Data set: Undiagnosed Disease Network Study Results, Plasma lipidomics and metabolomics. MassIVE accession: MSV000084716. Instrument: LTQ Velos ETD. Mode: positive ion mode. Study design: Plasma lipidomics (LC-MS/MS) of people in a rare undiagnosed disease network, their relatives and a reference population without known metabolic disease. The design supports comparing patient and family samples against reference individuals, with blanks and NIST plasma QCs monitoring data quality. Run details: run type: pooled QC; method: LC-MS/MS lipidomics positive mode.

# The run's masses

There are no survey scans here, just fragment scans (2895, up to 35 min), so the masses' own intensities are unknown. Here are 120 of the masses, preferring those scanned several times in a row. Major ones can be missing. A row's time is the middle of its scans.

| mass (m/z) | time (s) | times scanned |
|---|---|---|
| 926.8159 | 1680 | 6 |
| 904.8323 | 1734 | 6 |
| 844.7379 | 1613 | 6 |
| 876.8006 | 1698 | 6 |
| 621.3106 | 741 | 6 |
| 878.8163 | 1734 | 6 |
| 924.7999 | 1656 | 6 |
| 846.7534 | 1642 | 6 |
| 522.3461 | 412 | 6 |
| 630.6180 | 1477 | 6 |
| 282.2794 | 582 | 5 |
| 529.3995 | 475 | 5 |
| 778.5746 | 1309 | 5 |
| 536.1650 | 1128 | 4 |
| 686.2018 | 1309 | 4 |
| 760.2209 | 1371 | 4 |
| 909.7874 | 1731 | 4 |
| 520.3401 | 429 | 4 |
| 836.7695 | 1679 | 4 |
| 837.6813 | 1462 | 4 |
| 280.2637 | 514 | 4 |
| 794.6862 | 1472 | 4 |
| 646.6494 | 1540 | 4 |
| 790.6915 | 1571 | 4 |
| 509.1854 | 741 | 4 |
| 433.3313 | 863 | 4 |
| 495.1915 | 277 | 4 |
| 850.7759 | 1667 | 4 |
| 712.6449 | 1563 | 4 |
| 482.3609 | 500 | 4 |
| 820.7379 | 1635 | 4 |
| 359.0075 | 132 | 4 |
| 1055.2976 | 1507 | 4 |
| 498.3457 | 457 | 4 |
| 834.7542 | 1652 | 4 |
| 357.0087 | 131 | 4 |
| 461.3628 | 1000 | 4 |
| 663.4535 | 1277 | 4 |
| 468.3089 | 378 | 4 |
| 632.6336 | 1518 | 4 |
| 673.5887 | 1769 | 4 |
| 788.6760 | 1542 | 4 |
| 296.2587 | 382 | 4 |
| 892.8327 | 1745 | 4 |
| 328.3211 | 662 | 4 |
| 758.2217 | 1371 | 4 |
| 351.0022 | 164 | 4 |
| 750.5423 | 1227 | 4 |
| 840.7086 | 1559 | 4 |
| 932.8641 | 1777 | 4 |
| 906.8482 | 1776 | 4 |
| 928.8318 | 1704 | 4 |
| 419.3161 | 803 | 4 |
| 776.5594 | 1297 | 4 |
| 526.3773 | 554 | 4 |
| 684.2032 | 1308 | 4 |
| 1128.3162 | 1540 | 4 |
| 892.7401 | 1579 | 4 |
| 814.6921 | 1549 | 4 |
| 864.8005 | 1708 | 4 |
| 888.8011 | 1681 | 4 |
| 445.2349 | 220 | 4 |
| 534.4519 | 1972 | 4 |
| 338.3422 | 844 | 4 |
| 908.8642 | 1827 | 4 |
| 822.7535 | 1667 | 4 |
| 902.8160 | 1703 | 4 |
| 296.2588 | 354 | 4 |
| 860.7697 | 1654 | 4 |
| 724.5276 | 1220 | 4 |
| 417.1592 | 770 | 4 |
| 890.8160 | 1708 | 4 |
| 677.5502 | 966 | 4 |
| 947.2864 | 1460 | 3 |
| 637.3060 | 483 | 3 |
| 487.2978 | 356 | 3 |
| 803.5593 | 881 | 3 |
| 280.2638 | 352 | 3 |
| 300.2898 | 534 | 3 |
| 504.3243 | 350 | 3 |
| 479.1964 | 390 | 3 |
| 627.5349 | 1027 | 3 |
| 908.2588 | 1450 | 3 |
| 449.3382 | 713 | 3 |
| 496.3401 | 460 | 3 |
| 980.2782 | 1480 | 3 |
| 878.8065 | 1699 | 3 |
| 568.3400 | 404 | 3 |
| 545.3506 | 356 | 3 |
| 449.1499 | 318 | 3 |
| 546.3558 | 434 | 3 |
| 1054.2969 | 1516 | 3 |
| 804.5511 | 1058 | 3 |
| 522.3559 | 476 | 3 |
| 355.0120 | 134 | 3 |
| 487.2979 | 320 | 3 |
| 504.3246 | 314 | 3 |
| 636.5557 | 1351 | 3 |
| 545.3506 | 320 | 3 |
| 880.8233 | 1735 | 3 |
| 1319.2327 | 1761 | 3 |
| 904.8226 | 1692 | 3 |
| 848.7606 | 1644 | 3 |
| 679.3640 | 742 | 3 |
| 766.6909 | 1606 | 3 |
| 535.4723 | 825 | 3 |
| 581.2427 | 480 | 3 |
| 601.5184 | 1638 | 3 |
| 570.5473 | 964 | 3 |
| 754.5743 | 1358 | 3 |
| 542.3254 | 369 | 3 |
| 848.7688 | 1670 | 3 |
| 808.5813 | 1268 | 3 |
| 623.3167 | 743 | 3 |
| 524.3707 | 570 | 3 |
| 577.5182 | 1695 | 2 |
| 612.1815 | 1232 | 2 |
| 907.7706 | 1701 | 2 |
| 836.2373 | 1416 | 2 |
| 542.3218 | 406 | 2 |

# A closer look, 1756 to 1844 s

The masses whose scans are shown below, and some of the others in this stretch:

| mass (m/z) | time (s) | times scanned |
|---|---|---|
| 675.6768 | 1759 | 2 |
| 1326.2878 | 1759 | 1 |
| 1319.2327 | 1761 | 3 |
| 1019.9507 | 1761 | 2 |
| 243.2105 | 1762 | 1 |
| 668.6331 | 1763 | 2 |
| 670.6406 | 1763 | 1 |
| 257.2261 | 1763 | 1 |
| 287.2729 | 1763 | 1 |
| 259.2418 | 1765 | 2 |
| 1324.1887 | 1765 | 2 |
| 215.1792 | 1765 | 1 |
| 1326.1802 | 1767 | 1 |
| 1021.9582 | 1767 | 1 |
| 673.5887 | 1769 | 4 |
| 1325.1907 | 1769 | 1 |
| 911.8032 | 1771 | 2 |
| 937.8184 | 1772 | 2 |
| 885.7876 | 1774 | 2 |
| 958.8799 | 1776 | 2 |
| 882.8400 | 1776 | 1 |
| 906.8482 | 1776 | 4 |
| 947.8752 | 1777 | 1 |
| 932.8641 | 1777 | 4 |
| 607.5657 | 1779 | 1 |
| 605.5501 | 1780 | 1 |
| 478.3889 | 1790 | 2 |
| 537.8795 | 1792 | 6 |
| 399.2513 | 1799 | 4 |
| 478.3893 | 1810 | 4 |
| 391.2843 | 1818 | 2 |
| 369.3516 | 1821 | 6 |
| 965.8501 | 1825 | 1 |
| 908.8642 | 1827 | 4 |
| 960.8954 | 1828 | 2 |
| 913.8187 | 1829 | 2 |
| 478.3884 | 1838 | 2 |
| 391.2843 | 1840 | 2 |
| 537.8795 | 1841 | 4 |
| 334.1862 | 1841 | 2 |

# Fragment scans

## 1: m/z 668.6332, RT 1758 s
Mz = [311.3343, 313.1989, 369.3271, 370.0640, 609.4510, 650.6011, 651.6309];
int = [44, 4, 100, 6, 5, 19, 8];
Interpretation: Best ion formula, uncertain: C45H82NO2+. This scan alone may not settle the call. Some main peaks are unassigned, so the spectrum may be mixed.

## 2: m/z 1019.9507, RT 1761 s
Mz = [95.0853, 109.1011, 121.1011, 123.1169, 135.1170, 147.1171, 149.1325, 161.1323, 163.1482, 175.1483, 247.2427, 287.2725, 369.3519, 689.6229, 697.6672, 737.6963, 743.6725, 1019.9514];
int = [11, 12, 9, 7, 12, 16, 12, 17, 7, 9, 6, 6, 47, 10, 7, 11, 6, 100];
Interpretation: C72H123O2+; most likely C72H122O2 as [M+H]+. No structure assigned. This scan alone may not settle the call.
Peaks: 95.0853 = C7H11+ | 109.1011 = C8H13+ | 121.1011 = C9H13+ | 123.1169 = C9H15+ | 135.1170 = C10H15+ | 147.1171 = C11H15+ | 149.1325 = C11H17+ | 161.1323 = C12H17+ | 163.1482 = C12H19+ | 175.1483 = C13H19+ | 247.2427 = C18H31+ | 287.2725 = C21H35+ | 369.3519 = C27H45+ | 689.6229 = C48H81O2+ | 697.6672 = C51H85+ | 737.6963 = C54H89+ | 743.6725 = C52H87O2+ | 1019.9514 = C72H123O2+ precursor
Candidates for C72H122O2 [M+H]+, with the chance of each: 25% CC(C)CCCC(C)C1CCC2C3CC=C4CC(CCCCCCCCC=CCCCCCCCC(=O)OC5CCC6(C)C(=CCC7C6CCC6(C)C(C(C)CCCC(C)C)CCC76)C5)CCC4(C)C3CCC12C | 75% none of these

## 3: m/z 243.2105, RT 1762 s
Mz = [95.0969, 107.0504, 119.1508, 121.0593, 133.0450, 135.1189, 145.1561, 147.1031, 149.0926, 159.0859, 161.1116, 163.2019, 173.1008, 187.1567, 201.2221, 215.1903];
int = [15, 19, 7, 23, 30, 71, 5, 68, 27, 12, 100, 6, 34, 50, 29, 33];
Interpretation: The ion is C18H27+. This scan alone may not settle the call. Some main peaks are unassigned, so the spectrum may be mixed.

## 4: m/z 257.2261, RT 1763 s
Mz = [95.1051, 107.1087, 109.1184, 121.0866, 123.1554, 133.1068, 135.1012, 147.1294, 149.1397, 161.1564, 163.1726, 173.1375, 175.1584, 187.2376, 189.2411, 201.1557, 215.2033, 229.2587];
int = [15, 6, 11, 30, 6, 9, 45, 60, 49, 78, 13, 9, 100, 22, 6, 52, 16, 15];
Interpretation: The ion is C19H29+. This scan alone may not settle the call. Some main peaks are unassigned, so the spectrum may be mixed.

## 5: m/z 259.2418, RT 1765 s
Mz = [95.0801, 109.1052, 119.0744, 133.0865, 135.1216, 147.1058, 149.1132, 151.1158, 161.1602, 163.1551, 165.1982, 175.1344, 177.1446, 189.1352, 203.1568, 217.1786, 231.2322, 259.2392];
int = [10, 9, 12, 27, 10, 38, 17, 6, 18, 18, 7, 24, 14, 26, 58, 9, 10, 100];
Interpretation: Unknown.

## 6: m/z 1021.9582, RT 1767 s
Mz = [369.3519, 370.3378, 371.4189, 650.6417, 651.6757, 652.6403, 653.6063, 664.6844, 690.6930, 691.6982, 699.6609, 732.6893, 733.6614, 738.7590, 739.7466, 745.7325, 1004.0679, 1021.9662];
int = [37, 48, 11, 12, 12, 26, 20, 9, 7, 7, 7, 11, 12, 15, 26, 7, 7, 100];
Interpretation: Best ion formula, uncertain: C72H123O2+. The selected precursor is its M+2 isotope peak.

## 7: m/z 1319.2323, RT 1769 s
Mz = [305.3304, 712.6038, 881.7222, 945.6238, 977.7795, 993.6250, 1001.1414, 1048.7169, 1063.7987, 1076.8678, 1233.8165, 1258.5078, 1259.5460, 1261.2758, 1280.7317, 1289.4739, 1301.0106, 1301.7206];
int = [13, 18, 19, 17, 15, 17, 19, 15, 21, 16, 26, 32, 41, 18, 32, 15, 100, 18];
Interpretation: Best ion formula, uncertain: C90H160NO4+. Another ion of the same compound would help confirm this.

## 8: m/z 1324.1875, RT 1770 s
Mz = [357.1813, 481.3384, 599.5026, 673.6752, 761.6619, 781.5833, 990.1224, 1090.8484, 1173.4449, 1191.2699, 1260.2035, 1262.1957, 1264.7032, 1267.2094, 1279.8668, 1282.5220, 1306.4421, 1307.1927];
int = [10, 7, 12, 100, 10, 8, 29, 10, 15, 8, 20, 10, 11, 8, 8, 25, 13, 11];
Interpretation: The ion is C90H156NaO4+. Another ion of the same compound would help confirm this.

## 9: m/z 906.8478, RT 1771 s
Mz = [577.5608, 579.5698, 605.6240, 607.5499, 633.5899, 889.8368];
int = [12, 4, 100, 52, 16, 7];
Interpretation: C57H112NO6+; most likely C57H108O6 as [M+NH4]+. No structure assigned.
Peaks: 579.5698 = C38H75O3+ | 605.6240 = C41H81O2+

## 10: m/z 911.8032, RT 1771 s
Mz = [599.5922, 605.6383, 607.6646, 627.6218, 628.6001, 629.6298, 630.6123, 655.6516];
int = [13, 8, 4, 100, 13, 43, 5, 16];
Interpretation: The ion is C57H108NaO6+. This scan alone may not settle the call.

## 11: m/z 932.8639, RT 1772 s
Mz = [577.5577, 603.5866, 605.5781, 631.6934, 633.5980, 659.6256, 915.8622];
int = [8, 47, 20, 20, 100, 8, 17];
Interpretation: Best ion formula, uncertain: C59H114NO6+. This scan alone may not settle the call.

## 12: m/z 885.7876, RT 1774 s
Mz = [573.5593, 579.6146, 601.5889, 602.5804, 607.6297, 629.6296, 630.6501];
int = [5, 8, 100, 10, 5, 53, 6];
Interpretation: C55H106NaO6+; most likely C55H106O6 as [M+Na]+. No structure assigned. Likely class: Glycerolipids. This scan alone may not settle the call.

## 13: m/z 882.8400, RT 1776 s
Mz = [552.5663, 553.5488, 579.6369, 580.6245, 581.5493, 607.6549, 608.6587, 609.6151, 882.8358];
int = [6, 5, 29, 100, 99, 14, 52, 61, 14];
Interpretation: Best ion formula, uncertain: C55H110NO6+. The selected precursor is its M+2 isotope peak.

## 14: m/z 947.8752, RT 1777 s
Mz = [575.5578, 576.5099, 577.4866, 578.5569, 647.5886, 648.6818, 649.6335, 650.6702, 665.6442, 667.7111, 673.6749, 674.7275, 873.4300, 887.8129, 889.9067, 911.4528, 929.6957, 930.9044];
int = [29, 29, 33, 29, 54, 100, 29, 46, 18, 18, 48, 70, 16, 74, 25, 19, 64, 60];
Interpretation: Best ion formula, uncertain: C59H115N2O6+. Another ion of the same compound would help confirm this.

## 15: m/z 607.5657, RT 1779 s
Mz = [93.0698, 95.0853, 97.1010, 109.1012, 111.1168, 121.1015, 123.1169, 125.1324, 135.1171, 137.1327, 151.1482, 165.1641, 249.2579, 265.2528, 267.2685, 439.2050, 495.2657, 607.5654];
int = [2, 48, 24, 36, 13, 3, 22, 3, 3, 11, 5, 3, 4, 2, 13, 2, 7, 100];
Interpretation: The ion is C39H75O4+.
Peaks: 93.0698 = C7H9+ | 95.0853 = C7H11+ | 97.1010 = C7H13+ | 109.1012 = C8H13+ | 111.1168 = C8H15+ | 121.1015 = C9H13+ | 123.1169 = C9H15+ | 125.1324 = C9H17+ | 135.1171 = C10H15+ | 137.1327 = C10H17+ | 151.1482 = C11H19+ | 165.1641 = C12H21+ | 249.2579 = C18H33+ | 265.2528 = C18H33O+ | 267.2685 = C18H35O+ | 607.5654 = C39H75O4+ precursor

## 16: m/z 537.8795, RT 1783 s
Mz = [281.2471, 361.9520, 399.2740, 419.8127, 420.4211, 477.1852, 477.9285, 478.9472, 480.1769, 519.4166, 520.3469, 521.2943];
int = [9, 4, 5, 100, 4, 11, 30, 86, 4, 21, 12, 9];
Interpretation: Likely inorganic or metal-containing ion. This scan alone may not settle the call.

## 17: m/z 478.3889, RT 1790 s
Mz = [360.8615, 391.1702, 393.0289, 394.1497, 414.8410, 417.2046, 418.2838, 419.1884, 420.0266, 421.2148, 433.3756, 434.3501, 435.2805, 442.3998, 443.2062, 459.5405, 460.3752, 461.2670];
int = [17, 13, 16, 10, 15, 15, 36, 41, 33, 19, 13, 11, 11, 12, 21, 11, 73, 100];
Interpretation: Best ion formula, uncertain: C29H52NO4+.

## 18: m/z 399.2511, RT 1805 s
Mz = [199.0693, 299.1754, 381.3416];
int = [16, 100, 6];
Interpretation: The ion is C18H40O7P+. This scan alone may not settle the call.

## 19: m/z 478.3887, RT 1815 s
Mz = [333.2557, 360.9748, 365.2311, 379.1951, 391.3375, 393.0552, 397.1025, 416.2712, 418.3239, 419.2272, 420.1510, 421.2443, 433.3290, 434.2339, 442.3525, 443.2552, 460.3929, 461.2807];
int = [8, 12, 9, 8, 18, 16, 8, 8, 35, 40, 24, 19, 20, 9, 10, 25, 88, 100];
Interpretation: Best ion formula, uncertain: C29H52NO4+.

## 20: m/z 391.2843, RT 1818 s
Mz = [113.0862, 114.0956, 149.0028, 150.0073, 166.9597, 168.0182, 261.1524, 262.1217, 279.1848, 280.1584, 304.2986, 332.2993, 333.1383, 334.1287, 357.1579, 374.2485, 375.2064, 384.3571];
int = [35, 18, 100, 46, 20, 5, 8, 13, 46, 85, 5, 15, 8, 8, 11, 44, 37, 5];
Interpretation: The ion is C24H39O4+. This scan alone may not settle the call. Some main peaks are unassigned, so the spectrum may be mixed.

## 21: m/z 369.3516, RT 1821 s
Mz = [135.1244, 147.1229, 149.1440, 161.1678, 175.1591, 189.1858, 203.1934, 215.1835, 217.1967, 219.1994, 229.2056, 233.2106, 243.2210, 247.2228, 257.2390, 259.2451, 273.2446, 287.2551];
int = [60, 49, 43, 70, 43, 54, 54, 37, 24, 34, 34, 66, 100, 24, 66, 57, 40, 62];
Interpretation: Best ion formula, uncertain: C27H45+. This scan alone may not settle the call. Some main peaks are unassigned, so the spectrum may be mixed.

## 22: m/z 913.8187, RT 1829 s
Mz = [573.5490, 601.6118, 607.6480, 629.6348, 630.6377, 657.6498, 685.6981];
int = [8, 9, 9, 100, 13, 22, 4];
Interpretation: The ion is C57H110NaO6+. Another ion of the same compound would help confirm this.

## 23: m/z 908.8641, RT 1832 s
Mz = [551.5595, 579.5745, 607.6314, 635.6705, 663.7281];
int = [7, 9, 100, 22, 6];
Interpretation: Best ion formula, uncertain: C57H114NO6+.

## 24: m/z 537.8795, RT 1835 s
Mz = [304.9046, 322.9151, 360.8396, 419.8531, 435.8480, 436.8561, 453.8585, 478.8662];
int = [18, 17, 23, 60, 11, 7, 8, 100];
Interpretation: Likely inorganic or metal-containing ion.

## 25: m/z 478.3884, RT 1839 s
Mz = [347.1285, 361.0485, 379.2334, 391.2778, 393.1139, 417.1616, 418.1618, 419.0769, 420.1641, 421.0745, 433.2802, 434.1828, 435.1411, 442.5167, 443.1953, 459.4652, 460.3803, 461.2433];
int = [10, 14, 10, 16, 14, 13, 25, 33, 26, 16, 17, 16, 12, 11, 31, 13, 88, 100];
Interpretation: Best ion formula, uncertain: C29H52NO4+.

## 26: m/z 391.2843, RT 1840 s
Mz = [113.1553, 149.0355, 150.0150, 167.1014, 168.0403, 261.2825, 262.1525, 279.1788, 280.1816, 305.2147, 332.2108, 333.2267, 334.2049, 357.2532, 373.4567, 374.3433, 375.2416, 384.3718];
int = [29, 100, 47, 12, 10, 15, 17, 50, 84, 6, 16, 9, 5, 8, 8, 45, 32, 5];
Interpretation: The ion is C24H39O4+. This scan alone may not settle the call. Some main peaks are unassigned, so the spectrum may be mixed.

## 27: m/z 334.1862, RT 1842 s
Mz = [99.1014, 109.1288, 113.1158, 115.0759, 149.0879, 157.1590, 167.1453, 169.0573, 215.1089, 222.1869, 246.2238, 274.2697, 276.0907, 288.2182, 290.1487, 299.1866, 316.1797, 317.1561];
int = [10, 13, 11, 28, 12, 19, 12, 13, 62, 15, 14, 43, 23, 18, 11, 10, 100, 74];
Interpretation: Low-mass fragments fit 157.1590 C10H21O+, 115.0759 C6H11O2+.

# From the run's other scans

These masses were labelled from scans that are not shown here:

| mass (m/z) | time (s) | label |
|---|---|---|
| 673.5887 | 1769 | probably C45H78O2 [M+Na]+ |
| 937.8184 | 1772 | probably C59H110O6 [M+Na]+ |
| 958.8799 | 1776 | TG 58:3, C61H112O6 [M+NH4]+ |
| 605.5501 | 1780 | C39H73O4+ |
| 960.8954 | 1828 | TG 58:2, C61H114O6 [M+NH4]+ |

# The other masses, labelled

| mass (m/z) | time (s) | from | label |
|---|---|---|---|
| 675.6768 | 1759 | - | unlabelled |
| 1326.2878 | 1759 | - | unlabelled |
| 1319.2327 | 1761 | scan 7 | tentatively C90H160NO4+ |
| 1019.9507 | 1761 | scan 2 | probably C72H122O2 [M+H]+ |
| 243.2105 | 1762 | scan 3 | probably C18H27+ (the spectrum may be mixed) |
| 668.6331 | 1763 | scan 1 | tentatively C45H82NO2+ (the spectrum may be mixed) |
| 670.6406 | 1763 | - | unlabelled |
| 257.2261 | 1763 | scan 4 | probably C19H29+ (the spectrum may be mixed) |
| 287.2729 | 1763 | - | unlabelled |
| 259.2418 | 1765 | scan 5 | unlabelled |
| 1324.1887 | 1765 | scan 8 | probably C90H156NaO4+ |
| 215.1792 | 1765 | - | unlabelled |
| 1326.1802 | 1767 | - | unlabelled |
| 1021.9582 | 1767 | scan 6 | perhaps an isotope peak of C72H123O2+ |
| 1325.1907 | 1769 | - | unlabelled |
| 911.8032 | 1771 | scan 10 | probably C57H108NaO6+ |
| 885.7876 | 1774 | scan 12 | probably C55H106O6 [M+Na]+ |
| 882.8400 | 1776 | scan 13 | perhaps an isotope peak of C55H110NO6+ |
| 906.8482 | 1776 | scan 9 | probably C57H108O6 [M+NH4]+ |
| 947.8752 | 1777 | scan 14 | tentatively C59H115N2O6+ |
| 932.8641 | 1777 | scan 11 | tentatively C59H114NO6+ |
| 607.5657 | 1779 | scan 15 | C39H75O4+ |
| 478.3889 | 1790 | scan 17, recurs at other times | tentatively C29H52NO4+ (perhaps background, or a peak's tail) |
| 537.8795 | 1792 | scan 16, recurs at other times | probably an inorganic or metal-containing ion (perhaps background, or a peak's tail) |
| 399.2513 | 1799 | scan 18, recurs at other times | probably C18H40O7P+ (perhaps background, or a peak's tail) |
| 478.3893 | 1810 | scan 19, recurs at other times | tentatively C29H52NO4+ (perhaps background, or a peak's tail) |
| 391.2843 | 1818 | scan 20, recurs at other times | probably C24H39O4+ (the spectrum may be mixed) (perhaps background, or a peak's tail) |
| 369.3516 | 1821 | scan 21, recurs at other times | tentatively C27H45+ (the spectrum may be mixed) (perhaps background, or a peak's tail) |
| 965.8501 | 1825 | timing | probably [M+Na]+ of the molecule that gives 960.8954 (TG 58:2) |
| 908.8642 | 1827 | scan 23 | tentatively C57H114NO6+ |
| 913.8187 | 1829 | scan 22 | probably C57H110NaO6+ |
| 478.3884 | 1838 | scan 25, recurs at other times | tentatively C29H52NO4+ (perhaps background, or a peak's tail) |
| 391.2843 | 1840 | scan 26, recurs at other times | probably C24H39O4+ (the spectrum may be mixed) (perhaps background, or a peak's tail) |
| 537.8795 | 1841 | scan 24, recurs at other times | probably an inorganic or metal-containing ion (perhaps background, or a peak's tail) |
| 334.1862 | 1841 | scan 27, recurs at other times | unlabelled (perhaps background, or a peak's tail) |

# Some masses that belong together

- At 1828 s, 2 masses probably come from one molecule, TG 58:2 (C61H114O6): 960.8954 [M+NH4]+ and 965.8501 [M+Na]+.